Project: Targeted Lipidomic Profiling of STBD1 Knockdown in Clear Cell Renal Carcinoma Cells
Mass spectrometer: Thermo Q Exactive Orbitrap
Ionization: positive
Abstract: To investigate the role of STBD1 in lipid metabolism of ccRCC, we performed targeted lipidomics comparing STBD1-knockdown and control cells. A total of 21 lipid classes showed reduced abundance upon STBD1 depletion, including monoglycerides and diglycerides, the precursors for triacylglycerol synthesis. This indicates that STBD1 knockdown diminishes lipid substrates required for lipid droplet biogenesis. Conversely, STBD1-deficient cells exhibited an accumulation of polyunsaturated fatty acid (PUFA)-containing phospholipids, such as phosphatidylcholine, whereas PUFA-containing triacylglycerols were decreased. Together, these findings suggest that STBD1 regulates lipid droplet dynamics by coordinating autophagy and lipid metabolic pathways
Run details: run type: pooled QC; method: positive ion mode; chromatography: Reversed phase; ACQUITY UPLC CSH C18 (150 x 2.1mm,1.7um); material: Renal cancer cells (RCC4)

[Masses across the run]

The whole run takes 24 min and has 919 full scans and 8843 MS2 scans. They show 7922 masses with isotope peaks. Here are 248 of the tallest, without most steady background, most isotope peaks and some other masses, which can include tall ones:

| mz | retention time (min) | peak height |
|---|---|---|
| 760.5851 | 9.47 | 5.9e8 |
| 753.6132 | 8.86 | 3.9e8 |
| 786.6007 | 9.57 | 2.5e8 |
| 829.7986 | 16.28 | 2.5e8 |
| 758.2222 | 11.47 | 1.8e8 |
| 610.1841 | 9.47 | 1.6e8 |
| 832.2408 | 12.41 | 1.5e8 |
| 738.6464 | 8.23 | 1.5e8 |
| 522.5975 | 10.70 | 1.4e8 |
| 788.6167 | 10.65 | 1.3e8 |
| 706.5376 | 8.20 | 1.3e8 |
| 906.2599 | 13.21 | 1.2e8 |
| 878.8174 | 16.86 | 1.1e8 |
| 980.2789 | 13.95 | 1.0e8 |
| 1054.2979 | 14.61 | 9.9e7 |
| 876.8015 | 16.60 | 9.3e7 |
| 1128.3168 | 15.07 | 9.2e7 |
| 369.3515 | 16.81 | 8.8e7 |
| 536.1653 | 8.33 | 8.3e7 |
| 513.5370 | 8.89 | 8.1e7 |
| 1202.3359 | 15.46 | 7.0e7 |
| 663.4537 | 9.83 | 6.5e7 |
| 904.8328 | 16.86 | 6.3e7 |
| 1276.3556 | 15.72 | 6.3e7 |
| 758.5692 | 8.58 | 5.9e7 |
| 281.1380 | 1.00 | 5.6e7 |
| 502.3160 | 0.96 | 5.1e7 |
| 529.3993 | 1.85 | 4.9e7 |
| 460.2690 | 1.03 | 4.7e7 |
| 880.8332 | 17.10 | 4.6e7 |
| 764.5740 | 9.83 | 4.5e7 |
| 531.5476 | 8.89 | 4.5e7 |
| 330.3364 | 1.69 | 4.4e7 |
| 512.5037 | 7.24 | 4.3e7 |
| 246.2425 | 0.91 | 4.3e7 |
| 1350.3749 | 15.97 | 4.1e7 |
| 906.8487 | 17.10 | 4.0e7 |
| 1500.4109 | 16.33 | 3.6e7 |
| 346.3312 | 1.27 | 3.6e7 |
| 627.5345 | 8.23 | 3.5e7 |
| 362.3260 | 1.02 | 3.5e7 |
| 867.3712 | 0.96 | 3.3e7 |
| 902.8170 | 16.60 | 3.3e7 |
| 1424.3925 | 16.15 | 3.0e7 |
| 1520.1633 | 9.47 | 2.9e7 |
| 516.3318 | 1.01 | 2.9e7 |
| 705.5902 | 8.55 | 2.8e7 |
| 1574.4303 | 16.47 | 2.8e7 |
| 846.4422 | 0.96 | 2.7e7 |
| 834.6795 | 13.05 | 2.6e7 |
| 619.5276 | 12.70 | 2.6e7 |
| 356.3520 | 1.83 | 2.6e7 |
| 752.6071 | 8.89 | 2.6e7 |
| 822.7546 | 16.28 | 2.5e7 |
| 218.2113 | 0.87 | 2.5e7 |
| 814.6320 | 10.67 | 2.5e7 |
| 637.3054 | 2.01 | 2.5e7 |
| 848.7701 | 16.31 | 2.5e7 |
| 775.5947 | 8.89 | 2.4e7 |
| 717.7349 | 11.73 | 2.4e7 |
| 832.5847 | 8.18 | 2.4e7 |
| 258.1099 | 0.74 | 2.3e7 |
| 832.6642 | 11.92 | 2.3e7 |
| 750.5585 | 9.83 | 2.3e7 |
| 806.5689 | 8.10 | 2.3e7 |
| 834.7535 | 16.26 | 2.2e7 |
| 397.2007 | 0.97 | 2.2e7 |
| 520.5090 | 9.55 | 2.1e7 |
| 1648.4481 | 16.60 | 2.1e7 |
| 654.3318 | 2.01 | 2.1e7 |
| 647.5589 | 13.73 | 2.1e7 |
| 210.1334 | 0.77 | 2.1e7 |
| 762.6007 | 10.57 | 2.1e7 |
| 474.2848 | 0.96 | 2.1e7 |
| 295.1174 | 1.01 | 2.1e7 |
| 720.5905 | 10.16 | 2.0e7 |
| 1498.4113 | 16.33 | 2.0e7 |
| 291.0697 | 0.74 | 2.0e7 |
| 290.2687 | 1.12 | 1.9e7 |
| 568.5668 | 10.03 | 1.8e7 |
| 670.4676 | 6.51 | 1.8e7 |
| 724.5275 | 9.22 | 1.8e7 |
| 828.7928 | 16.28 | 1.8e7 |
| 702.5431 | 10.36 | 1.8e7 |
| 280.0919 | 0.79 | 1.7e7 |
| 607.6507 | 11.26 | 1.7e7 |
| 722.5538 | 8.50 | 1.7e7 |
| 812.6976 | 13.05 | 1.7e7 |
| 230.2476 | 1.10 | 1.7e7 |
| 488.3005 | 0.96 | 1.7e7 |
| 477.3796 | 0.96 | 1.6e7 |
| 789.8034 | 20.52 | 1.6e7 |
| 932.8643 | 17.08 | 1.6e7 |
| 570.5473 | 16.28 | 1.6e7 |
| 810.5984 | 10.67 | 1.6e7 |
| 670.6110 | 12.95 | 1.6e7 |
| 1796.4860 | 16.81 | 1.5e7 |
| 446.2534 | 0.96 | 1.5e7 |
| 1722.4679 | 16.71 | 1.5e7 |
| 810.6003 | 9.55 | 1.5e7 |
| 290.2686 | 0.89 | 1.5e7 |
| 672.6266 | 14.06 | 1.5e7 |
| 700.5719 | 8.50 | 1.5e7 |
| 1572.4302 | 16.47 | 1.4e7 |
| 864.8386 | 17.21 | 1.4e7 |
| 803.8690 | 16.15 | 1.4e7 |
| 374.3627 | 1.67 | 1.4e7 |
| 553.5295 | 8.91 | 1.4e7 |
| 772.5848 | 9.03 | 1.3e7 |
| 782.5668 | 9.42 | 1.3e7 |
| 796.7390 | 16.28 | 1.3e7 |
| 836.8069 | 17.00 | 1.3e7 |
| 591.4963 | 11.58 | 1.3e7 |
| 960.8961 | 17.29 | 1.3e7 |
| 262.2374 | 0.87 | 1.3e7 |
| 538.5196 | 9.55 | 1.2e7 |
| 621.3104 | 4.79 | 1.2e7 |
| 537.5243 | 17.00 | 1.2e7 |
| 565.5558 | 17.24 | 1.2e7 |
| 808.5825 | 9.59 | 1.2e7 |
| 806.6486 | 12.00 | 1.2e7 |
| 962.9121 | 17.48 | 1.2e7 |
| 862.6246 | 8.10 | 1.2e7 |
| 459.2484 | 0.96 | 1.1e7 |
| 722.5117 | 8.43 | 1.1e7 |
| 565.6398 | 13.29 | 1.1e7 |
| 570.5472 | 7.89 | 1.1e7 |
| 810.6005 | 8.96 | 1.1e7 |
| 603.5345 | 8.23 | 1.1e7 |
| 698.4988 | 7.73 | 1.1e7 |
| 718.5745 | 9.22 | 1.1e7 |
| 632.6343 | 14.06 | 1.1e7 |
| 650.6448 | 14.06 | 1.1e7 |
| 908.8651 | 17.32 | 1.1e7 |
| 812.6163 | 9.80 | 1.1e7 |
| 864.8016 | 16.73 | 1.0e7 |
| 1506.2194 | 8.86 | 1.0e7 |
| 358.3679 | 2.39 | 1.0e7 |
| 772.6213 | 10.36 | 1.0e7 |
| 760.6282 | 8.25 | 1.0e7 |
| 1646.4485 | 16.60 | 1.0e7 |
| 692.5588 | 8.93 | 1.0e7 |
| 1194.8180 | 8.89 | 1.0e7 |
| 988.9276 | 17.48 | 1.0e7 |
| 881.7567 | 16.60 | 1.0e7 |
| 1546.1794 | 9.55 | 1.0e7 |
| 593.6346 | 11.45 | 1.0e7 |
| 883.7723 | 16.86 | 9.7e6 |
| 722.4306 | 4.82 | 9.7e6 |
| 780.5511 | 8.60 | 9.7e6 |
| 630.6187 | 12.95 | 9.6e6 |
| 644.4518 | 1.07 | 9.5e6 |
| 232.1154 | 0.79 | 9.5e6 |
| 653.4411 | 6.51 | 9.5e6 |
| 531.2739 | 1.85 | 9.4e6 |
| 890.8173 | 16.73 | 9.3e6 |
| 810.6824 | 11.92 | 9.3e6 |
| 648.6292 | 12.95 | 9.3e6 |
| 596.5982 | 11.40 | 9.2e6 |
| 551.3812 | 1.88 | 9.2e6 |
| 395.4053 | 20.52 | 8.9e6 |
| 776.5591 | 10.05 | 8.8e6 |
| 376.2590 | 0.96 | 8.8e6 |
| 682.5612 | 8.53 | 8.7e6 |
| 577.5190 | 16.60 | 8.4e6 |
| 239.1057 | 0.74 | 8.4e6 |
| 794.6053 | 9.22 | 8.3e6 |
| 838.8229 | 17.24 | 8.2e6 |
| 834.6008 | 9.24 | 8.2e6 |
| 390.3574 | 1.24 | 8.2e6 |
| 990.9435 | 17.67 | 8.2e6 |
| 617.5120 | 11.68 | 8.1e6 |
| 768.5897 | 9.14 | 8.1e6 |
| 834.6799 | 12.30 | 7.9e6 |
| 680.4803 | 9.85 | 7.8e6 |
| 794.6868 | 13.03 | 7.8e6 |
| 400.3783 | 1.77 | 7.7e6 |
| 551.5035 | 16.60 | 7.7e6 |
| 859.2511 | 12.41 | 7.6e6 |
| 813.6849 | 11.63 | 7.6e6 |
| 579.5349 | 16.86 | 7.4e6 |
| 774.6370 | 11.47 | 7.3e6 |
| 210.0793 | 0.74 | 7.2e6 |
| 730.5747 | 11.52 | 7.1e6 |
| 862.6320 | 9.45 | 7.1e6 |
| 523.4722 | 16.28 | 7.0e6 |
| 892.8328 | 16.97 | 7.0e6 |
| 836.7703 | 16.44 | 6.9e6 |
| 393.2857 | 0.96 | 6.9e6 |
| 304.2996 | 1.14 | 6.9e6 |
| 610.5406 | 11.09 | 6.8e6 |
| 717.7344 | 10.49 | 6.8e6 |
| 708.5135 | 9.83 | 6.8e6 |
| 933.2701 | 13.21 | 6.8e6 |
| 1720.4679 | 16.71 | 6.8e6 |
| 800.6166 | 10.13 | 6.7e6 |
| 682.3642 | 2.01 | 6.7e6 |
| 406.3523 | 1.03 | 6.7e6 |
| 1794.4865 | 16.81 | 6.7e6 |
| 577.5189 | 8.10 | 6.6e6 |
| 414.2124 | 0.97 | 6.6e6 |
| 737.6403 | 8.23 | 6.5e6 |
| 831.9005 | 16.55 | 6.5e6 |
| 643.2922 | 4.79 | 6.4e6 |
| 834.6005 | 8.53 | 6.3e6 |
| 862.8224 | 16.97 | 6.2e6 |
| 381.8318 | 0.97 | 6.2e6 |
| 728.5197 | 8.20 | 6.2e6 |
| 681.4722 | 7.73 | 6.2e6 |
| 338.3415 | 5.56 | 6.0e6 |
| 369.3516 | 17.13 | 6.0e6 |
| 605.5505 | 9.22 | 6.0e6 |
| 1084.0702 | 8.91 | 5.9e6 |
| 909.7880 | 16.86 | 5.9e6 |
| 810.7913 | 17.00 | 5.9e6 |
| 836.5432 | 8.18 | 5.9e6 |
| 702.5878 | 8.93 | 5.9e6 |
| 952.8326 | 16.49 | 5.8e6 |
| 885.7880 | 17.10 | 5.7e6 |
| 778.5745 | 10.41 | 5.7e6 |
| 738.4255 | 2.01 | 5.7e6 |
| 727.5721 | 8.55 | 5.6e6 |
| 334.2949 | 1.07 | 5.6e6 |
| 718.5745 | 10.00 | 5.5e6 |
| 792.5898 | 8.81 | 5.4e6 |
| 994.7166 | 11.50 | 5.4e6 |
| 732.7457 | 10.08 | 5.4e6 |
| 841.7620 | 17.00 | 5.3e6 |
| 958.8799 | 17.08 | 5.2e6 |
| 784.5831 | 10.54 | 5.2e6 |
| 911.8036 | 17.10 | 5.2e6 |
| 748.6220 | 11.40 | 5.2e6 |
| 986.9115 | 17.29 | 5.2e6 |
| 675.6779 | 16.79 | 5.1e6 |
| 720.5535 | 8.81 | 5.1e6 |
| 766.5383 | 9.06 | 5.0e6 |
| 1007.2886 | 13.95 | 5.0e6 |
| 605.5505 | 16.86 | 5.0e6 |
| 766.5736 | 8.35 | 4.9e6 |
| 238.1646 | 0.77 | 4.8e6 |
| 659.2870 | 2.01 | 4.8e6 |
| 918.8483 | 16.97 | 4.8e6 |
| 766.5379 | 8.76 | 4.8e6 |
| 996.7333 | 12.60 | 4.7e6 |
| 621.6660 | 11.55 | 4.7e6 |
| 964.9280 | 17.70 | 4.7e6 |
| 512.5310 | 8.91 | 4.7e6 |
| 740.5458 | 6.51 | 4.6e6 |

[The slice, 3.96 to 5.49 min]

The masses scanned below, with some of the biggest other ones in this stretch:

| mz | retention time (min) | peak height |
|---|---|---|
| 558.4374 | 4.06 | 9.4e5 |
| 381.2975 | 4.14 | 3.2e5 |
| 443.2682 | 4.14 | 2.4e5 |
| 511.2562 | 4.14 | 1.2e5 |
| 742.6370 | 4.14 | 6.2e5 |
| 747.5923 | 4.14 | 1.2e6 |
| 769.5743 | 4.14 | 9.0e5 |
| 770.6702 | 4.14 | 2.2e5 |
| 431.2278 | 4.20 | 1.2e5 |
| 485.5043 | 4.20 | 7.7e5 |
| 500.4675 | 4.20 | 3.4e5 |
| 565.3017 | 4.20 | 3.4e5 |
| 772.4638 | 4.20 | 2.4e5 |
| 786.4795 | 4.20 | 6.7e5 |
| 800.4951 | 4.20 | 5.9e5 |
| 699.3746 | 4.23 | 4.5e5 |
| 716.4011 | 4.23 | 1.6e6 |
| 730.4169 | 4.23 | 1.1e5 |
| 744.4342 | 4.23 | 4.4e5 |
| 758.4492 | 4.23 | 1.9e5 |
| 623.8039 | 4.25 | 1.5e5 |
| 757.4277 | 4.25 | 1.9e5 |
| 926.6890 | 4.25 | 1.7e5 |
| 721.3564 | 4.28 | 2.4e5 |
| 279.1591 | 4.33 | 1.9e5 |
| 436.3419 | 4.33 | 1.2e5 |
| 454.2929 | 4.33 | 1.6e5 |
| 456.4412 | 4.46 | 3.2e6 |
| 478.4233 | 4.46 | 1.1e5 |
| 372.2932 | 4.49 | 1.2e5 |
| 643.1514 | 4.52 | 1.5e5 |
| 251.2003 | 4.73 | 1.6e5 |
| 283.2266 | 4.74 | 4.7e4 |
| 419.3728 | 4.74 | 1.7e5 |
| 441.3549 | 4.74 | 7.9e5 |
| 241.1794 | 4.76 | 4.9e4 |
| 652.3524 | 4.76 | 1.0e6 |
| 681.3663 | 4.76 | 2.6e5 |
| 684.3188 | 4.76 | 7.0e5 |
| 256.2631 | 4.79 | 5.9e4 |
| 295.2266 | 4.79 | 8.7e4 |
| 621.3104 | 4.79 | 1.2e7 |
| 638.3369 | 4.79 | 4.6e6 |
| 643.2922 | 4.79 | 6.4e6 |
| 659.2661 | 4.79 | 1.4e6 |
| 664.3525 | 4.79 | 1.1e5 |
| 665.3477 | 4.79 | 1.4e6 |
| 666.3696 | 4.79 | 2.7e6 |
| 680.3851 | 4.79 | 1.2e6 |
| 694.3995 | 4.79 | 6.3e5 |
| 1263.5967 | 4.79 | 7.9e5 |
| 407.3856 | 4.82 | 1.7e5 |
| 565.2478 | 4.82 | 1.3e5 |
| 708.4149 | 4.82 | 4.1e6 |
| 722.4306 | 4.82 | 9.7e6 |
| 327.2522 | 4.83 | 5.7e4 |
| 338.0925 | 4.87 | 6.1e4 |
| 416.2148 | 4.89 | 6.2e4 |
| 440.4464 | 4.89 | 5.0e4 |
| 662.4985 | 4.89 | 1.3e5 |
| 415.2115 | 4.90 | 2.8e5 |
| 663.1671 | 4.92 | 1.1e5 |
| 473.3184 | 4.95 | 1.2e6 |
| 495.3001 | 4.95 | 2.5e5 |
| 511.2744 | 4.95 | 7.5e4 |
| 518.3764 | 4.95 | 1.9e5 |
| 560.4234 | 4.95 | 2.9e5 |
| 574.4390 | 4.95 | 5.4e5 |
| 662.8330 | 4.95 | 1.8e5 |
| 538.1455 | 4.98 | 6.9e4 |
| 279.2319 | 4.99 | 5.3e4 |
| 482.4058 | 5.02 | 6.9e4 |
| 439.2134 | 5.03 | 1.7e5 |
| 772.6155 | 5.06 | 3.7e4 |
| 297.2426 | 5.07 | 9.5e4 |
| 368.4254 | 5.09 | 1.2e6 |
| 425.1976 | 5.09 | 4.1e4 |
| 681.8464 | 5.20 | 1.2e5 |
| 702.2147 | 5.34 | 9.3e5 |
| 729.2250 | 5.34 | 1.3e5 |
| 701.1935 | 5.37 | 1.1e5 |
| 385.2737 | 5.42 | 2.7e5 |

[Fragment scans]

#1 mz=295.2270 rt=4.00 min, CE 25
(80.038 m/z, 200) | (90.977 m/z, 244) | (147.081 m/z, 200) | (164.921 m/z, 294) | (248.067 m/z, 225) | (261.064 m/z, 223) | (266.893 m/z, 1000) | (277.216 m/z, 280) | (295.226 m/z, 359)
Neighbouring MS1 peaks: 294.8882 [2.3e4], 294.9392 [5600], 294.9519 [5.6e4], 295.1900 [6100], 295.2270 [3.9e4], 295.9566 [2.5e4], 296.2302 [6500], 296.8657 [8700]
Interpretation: Ion formula probably C18H31O3+. This scan alone may not settle the call. Much of the strong signal is not assigned to this ion. The spectrum may be mixed.

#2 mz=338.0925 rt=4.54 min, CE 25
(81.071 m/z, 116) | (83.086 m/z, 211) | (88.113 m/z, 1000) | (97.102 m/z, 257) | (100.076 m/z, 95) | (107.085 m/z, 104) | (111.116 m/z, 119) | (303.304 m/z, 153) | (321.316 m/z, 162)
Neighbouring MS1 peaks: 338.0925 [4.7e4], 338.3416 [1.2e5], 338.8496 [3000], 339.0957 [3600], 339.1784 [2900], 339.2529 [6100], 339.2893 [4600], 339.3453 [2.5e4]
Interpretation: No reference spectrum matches. No formula scored well. Small ions: 107.085 C8H11+, 100.076 C5H10NO+, 97.102 C7H13+, 88.113 C5H14N+, 83.086 C6H11+, 81.071 C6H9+. The spectrum may be mixed.

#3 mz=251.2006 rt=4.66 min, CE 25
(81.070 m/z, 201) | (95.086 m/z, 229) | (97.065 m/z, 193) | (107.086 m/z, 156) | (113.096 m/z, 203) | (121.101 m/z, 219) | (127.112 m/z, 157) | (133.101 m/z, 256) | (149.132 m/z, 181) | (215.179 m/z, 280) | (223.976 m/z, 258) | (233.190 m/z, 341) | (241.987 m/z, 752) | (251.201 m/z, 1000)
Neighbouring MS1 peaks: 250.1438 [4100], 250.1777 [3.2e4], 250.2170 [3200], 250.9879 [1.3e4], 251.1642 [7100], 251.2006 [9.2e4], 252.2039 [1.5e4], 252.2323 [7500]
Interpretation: Composition C16H27O2+; not identified further. Estimated probability 0.91.
Peak assignments: m/z 81.070 C6H9+; m/z 95.086 C7H11+; m/z 97.065 C6H9O+; m/z 107.086 C8H11+; m/z 113.096 C7H13O+; m/z 121.101 C9H13+; m/z 127.112 C8H15O+; m/z 133.101 C10H13+; m/z 233.190 C16H25O+ (loss of H2O); m/z 251.201 C16H27O2+ (precursor)

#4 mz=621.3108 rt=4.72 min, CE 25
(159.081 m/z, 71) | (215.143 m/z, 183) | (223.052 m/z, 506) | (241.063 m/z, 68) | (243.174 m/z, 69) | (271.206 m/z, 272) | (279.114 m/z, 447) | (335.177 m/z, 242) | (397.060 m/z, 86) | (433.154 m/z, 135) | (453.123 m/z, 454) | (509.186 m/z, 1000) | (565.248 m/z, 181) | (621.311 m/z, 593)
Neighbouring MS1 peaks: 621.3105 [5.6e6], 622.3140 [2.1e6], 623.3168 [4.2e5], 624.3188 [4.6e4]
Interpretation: C33H51O7P2+; most likely C33H50O7P2 as [M+H]+. No structure assigned.

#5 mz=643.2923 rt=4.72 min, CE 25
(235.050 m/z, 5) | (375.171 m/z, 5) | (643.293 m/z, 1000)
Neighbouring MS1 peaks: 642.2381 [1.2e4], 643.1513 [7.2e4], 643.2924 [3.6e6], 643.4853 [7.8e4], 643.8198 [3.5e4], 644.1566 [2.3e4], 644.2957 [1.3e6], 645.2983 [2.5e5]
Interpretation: Comes out with scan 4, and together they fit one molecule, C33H50O7P2, as [M+H]+ there and [M+Na]+ here. So this ion is probably C33H50NaO7P2+.

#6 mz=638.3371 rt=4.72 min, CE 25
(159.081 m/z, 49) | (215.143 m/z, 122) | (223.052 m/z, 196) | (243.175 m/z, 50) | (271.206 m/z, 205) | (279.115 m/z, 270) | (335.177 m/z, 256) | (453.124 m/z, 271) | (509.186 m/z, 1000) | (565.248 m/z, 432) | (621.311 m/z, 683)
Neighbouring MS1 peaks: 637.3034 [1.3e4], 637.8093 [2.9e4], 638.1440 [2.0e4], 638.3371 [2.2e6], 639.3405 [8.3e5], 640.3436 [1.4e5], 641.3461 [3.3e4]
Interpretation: Comes out with scan 4, and together they fit one molecule, C33H50O7P2, as [M+H]+ there and [M+NH4]+ here. That would make the ion C33H54NO7P2+.
Peak assignments: m/z 159.081 C11H11O+; m/z 215.143 C15H19O+; m/z 243.175 C17H23O+; m/z 279.115 C15H20O3P+; m/z 335.177 C12H33O6P2+; m/z 453.124 C21H27O7P2+; m/z 509.186 C25H35O7P2+
Chance of each structure for C33H50O7P2 [M+NH4]+: CC(C)(C)c1ccc(OP2OCC3(CO2)COP(=O)(Oc2ccc(C(C)(C)C)cc2C(C)(C)C)OC3)c(C(C)(C)C)c1: 39%; something else: 61%

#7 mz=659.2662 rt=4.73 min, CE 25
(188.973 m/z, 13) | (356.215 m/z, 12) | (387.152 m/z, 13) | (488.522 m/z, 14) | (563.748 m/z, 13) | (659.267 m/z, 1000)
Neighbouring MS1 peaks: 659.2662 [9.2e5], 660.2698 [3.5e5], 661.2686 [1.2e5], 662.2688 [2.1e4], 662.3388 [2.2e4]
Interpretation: Elutes with scan 4, and together they fit one molecule, C33H50O7P2, as [M+H]+ there and [M+K]+ here. So this ion is probably C33H50KO7P2+.

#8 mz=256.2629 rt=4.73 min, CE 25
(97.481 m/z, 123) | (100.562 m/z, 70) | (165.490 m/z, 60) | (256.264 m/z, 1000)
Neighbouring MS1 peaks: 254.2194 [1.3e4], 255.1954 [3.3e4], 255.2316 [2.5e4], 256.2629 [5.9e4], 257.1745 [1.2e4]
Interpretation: Ion formula probably C16H34NO+. This scan alone may not settle the call.

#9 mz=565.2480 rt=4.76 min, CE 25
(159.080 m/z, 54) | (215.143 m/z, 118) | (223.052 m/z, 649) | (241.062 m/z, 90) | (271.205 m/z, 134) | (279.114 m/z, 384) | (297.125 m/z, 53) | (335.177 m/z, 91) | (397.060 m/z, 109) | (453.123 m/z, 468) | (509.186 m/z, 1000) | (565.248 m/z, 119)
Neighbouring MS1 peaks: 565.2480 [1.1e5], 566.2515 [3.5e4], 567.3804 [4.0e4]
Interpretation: Ion formula probably C29H43O7P2+.

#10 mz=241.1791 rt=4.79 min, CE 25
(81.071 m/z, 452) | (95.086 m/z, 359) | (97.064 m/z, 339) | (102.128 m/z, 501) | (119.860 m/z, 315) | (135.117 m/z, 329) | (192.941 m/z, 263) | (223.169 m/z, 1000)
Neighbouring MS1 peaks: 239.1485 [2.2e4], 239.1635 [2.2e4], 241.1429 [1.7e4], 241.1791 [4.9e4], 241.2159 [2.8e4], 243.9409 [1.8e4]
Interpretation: Composition C14H25O3+; not identified further. This scan alone may not settle the call.

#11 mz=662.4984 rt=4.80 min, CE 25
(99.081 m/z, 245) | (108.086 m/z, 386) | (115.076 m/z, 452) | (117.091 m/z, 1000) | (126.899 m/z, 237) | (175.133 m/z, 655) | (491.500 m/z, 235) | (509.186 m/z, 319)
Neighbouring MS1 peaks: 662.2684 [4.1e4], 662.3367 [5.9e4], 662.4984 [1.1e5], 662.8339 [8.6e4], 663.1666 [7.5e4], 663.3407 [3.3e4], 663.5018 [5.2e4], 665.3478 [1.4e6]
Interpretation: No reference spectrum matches. No formula scored well. Small ions: 117.091 C6H13O2+, 115.076 C6H11O2+, 99.081 C6H11O+. The spectrum may be mixed.

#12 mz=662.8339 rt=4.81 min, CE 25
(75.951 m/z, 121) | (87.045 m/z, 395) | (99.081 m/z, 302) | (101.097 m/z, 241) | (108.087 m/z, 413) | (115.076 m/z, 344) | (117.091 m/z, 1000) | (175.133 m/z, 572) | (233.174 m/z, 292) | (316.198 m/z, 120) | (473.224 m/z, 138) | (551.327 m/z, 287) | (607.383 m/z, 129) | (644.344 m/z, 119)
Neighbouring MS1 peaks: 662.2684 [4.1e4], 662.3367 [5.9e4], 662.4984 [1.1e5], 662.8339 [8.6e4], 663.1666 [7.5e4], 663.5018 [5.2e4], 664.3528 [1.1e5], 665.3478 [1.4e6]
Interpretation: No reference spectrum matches. No formula scored well. Small ions: 117.091 C6H13O2+, 115.076 C6H11O2+, 101.097 C6H13O+, 99.081 C6H11O+, 87.045 C4H7O2+. The spectrum may be mixed.

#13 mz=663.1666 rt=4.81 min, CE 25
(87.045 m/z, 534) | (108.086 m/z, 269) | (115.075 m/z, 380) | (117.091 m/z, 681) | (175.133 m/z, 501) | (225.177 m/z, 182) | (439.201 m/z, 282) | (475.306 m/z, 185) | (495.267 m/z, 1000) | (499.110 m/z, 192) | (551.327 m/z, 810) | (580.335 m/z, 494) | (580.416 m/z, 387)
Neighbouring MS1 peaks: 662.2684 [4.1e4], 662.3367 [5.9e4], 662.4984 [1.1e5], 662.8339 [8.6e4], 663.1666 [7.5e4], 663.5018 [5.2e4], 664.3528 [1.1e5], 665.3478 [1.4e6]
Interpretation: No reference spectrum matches. No formula scored well. Small ions: 117.091 C6H13O2+, 87.045 C4H7O2+. The spectrum may be mixed.

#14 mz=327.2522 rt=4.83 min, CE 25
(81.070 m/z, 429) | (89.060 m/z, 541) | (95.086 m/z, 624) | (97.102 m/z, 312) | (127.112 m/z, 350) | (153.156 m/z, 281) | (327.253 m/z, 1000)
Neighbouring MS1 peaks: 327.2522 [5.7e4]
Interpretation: Composition C19H35O4+; not identified further. Estimated probability 1.00.
Peak assignments: m/z 81.070 C6H9+; m/z 95.086 C7H11+; m/z 97.102 C7H13+; m/z 127.112 C8H15O+; m/z 327.253 C19H35O4+ (precursor)

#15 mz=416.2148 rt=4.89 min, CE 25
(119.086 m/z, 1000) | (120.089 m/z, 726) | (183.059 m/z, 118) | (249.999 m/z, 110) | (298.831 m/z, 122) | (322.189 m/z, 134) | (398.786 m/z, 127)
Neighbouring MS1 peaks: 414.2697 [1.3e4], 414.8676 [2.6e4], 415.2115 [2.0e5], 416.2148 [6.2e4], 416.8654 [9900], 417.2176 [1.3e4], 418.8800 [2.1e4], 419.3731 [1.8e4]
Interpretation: Ion formula probably C24H31O6+. The selected precursor is its M+1 isotope peak.

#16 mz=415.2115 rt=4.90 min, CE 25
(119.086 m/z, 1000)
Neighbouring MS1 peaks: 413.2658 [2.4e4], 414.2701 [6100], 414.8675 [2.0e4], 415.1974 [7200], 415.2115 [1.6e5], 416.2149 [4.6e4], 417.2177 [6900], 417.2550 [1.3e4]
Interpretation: Ion formula probably C24H31O6+. Estimated probability 0.77.
Peak assignments: m/z 119.086 C9H11+

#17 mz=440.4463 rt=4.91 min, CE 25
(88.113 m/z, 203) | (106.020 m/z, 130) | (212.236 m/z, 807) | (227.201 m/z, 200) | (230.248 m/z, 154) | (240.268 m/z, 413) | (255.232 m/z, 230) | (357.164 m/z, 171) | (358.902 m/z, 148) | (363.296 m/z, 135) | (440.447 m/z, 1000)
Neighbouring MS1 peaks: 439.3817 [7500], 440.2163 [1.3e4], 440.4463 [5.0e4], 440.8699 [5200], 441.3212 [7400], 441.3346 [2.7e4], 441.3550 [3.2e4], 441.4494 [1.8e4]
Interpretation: Ion formula probably C28H58NO2+. This scan alone may not settle the call.

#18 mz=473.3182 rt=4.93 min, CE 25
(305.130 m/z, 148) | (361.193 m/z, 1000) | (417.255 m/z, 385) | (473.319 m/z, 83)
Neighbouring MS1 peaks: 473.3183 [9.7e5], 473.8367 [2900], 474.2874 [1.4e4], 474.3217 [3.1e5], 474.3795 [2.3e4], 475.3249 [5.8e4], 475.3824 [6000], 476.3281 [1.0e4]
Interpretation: C29H46O3P+; most likely C29H45O3P as [M+H]+. No structure assigned.

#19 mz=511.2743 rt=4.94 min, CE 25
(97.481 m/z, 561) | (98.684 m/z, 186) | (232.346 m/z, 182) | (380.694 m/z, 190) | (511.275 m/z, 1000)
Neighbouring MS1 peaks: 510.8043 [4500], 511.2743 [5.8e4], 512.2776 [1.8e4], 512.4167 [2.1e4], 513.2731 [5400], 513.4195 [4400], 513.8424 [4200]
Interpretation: Elutes with scan 18, and together they fit one molecule, C29H45O3P, as [M+H]+ there and [M+K]+ here. That would make the ion C29H45KO3P+.

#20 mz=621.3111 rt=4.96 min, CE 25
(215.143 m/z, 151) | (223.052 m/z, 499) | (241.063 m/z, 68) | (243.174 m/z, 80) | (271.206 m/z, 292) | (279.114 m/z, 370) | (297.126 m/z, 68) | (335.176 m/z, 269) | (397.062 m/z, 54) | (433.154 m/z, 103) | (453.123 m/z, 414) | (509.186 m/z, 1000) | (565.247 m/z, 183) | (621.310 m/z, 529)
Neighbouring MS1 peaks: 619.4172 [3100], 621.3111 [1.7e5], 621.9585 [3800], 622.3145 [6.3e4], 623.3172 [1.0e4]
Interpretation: C33H51O7P2+; most likely C33H50O7P2 as [M+H]+. No structure assigned. Estimated probability 0.95. Likely class: Benzene and substituted derivatives.
Peak assignments: m/z 215.143 C15H19O+; m/z 223.052 C11H12O3P+; m/z 241.063 C11H14O4P+; m/z 279.114 C8H25O6P2+; m/z 297.126 C15H22O4P+; m/z 335.176 C12H33O6P2+; m/z 397.062 C17H19O7P2+; m/z 509.186 C25H35O7P2+; m/z 621.310 C33H51O7P2+ (precursor)

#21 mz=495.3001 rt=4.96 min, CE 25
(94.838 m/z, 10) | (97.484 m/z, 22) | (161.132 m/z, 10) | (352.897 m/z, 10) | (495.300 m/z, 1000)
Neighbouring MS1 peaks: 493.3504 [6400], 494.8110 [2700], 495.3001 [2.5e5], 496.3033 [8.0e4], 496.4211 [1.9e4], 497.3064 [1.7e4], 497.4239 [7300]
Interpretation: Comes out with scan 18, and the two masses fit one molecule, C29H45O3P, as [M+H]+ there and [M+Na]+ here. That would make the ion C29H45NaO3P+.

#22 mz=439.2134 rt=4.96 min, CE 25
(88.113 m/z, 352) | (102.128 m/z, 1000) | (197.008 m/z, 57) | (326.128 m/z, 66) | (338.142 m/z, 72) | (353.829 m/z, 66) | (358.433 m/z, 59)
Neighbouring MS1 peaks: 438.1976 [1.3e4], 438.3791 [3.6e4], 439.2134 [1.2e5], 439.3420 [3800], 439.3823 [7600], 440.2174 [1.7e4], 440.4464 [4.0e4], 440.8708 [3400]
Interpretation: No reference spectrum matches. No formula scored well. Small ions: 102.128 C6H16N+, 88.113 C5H14N+.

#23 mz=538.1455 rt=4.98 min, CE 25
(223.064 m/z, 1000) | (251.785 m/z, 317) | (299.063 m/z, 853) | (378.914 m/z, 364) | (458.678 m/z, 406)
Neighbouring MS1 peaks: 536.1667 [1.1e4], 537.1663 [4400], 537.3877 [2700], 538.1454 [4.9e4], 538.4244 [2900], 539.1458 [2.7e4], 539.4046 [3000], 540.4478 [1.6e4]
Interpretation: Reads as siloxane background ion. This scan alone may not settle the call. Estimated probability 0.93.

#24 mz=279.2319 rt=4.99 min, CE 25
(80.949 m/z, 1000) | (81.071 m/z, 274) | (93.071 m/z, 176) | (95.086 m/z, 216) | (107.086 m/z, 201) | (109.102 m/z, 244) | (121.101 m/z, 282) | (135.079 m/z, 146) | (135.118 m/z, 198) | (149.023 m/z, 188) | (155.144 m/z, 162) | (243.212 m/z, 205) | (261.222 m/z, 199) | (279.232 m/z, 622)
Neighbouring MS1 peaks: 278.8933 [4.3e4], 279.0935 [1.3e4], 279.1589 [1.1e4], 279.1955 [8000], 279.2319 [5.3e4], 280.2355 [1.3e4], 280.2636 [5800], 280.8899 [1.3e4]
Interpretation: Composition C18H31O2+; not identified further. Estimated probability 1.00. The spectrum may be mixed.
Peak assignments: m/z 81.071 C6H9+; m/z 93.071 C7H9+; m/z 95.086 C7H11+; m/z 107.086 C8H11+; m/z 109.102 C8H13+; m/z 121.101 C9H13+; m/z 135.118 C10H15+; m/z 155.144 C10H19O+; m/z 243.212 C18H27+ (loss of 2 H2O); m/z 261.222 C18H29O+ (loss of H2O); m/z 279.232 C18H31O2+ (precursor)

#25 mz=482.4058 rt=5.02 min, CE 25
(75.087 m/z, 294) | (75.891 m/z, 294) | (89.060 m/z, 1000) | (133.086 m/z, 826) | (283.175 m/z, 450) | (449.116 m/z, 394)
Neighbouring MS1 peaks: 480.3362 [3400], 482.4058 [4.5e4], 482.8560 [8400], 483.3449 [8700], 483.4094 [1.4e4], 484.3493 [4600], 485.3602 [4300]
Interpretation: C25H56NO7+; most likely C25H52O7 as [M+NH4]+. No structure assigned. Estimated probability 0.95. Likely class: Organooxygen compounds.
Peak assignments: m/z 283.175 C12H27O7+

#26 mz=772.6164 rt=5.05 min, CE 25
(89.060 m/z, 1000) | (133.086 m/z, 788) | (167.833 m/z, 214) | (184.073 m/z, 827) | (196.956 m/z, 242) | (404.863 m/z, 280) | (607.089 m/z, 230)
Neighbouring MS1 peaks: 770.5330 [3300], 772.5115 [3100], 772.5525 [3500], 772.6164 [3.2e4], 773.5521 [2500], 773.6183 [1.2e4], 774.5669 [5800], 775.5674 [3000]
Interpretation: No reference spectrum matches. No formula scored well. Small ions: 133.086 C6H13O3+, 89.060 C4H9O2+. Commonly read as 133.086 (polyethylene glycol unit), 89.060 (polyethylene glycol unit), though other structures fit.

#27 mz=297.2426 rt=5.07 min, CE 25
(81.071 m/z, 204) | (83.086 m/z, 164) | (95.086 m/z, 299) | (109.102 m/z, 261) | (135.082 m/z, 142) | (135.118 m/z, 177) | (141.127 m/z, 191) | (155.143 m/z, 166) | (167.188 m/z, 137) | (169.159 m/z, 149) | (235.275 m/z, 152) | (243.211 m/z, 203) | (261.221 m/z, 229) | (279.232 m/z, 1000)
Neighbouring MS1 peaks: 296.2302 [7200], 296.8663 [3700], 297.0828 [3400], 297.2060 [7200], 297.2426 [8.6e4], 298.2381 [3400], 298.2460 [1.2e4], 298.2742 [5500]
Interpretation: Composition C18H33O3+; not identified further. Estimated probability 1.00.
Peak assignments: m/z 81.071 C6H9+; m/z 83.086 C6H11+; m/z 95.086 C7H11+; m/z 109.102 C8H13+; m/z 135.082 C9H11O+; m/z 135.118 C10H15+; m/z 155.143 C10H19O+; m/z 169.159 C11H21O+; m/z 243.211 C18H27+ (loss of 3 H2O); m/z 279.232 C18H31O2+ (loss of H2O)

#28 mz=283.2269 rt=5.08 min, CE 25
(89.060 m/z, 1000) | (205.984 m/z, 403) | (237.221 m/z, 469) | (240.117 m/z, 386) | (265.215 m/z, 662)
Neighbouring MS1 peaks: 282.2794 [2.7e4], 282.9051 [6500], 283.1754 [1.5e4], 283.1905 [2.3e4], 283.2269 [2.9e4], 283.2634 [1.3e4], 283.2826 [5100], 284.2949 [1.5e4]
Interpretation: Composition C17H31O3+; not identified further. Estimated probability 0.91.
Peak assignments: m/z 237.221 C16H29O+ (loss of CH2O2)

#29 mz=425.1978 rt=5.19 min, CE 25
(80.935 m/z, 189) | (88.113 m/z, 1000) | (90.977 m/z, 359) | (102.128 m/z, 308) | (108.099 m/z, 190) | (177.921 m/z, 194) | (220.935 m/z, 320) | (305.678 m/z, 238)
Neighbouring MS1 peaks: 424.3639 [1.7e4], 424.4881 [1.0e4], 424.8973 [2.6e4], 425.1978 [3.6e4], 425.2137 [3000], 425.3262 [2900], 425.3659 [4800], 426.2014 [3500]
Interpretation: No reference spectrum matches. No formula scored well. Small ions: 102.128 C6H16N+, 88.113 C5H14N+. The spectrum may be mixed.

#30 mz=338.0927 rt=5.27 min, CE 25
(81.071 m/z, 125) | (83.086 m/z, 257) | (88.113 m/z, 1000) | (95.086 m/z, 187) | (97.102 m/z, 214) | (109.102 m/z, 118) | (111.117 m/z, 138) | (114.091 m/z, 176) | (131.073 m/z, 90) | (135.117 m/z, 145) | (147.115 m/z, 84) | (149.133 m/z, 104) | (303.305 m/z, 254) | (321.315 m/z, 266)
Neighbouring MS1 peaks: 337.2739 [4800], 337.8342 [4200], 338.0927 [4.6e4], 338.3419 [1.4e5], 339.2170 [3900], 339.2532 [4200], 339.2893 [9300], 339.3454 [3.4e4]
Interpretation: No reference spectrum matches. No formula scored well. Small ions: 135.117 C10H15+, 114.091 C6H12NO+, 111.117 C8H15+, 109.102 C8H13+, 97.102 C7H13+, 95.086 C7H11+, 88.113 C5H14N+, 83.086 C6H11+, 81.071 C6H9+. The spectrum may be mixed.

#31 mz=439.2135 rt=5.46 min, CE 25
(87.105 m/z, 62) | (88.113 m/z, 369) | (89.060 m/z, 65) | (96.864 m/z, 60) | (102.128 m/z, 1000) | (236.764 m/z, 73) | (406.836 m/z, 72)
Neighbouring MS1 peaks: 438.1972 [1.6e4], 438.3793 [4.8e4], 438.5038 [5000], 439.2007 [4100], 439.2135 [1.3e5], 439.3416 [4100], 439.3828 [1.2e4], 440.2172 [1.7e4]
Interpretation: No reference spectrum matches. No formula scored well. Small ions: 102.128 C6H16N+, 89.060 C4H9O2+, 88.113 C5H14N+.

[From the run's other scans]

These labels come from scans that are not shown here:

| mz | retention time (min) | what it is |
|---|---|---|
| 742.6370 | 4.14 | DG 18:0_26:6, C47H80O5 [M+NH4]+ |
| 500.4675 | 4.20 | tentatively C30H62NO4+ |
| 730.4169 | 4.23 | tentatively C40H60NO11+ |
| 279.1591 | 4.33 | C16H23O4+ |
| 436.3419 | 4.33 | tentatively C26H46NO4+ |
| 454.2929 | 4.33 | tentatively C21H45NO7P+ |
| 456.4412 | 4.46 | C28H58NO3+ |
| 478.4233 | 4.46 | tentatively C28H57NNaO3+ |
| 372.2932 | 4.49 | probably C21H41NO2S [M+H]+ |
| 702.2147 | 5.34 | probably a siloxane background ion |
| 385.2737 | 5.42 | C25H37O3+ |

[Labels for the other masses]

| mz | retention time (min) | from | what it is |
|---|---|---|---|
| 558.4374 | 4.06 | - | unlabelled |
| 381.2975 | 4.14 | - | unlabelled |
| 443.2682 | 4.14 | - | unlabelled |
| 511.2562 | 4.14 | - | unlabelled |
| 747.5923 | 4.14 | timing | probably [M+Na]+ of the molecule that gives 742.6370 (DG 18:0_26:6) |
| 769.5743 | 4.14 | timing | probably [M+2Na-H]+ of the molecule that gives 742.6370 (DG 18:0_26:6) |
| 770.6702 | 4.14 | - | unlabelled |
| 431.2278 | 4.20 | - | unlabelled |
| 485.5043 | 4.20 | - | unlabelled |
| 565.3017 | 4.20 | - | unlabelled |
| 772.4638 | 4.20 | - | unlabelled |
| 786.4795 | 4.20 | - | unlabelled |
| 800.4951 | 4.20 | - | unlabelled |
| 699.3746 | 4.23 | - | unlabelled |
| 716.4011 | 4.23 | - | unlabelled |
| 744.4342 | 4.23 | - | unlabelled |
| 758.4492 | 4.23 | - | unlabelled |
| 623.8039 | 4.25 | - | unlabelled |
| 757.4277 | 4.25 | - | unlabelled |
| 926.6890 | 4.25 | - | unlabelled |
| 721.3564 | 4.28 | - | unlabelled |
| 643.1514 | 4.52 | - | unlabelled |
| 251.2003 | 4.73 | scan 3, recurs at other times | C16H27O2+ (perhaps background, or a peak's tail) |
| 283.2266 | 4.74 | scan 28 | C17H31O3+ |
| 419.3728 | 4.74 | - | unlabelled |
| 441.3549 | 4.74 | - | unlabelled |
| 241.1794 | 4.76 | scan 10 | probably C14H25O3+ |
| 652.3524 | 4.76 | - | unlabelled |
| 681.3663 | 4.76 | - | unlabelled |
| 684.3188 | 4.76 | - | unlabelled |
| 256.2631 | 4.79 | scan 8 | tentatively C16H34NO+ |
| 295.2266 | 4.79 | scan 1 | tentatively C18H31O3+ (the spectrum may be mixed) |
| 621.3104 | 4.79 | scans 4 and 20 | probably C33H50O7P2 [M+H]+ |
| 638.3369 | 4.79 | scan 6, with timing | probably [M+NH4]+ of the molecule that gives 621.3104 (C33H50O7P2) |
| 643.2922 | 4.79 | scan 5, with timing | probably [M+Na]+ of the molecule that gives 621.3104 (C33H50O7P2) |
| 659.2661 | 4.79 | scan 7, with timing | probably [M+K]+ of the molecule that gives 621.3104 (C33H50O7P2) |
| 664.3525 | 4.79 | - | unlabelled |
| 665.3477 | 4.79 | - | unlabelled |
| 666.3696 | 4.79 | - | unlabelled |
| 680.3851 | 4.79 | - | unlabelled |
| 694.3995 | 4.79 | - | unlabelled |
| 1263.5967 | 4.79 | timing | probably [2M+Na]+ of the molecule that gives 621.3104 (C33H50O7P2) |
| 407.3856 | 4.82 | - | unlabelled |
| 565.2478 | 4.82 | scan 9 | tentatively C29H43O7P2+ |
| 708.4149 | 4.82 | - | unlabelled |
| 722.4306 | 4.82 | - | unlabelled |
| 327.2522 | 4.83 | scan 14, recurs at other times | C19H35O4+ (perhaps background, or a peak's tail) |
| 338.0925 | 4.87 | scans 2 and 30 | unlabelled |
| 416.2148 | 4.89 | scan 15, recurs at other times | perhaps an isotope peak of C24H31O6+ (perhaps background, or a peak's tail) |
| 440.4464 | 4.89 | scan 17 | tentatively C28H58NO2+ |
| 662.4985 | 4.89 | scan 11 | unlabelled |
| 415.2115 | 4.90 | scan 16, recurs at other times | tentatively C24H31O6+ (perhaps background, or a peak's tail) |
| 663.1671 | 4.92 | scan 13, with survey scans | probably an isotope peak of 662.4985 |
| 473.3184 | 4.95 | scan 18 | probably C29H45O3P [M+H]+ |
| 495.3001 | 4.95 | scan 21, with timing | probably [M+Na]+ of the molecule that gives 473.3184 (C29H45O3P) |
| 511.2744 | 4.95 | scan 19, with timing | probably [M+K]+ of the molecule that gives 473.3184 (C29H45O3P) |
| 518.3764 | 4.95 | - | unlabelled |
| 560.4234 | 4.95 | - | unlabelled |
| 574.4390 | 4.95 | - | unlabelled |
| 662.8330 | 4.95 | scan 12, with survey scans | probably an isotope peak of 662.4985 |
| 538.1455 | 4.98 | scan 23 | probably a siloxane background ion |
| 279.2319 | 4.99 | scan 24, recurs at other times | C18H31O2+ (the spectrum may be mixed) (perhaps background, or a peak's tail) |
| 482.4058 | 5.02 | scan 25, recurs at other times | probably C25H52O7 [M+NH4]+ (perhaps background, or a peak's tail) |
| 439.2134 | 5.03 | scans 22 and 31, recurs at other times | unlabelled (perhaps background, or a peak's tail) |
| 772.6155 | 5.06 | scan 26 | unlabelled |
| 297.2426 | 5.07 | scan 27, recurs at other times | C18H33O3+ (perhaps background, or a peak's tail) |
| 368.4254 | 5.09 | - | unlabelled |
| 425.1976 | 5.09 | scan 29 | unlabelled |
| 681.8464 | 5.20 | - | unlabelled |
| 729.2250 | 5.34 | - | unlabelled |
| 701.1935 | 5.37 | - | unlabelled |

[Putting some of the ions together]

- At 4.14 min, 3 masses probably come from one molecule, DG 18:0_26:6 (C47H80O5): 742.6370 [M+NH4]+, 747.5923 [M+Na]+ and 769.5743 [M+2Na-H]+.
- At 4.79 min, 5 masses probably come from one molecule, C33H50O7P2: 621.3104 [M+H]+, 643.2922 [M+Na]+, 638.3369 [M+NH4]+, 659.2661 [M+K]+ and 1263.5967 [2M+Na]+.
- At 4.95 min, 3 masses probably come from one molecule, C29H45O3P: 473.3184 [M+H]+, 495.3001 [M+Na]+ and 511.2744 [M+K]+.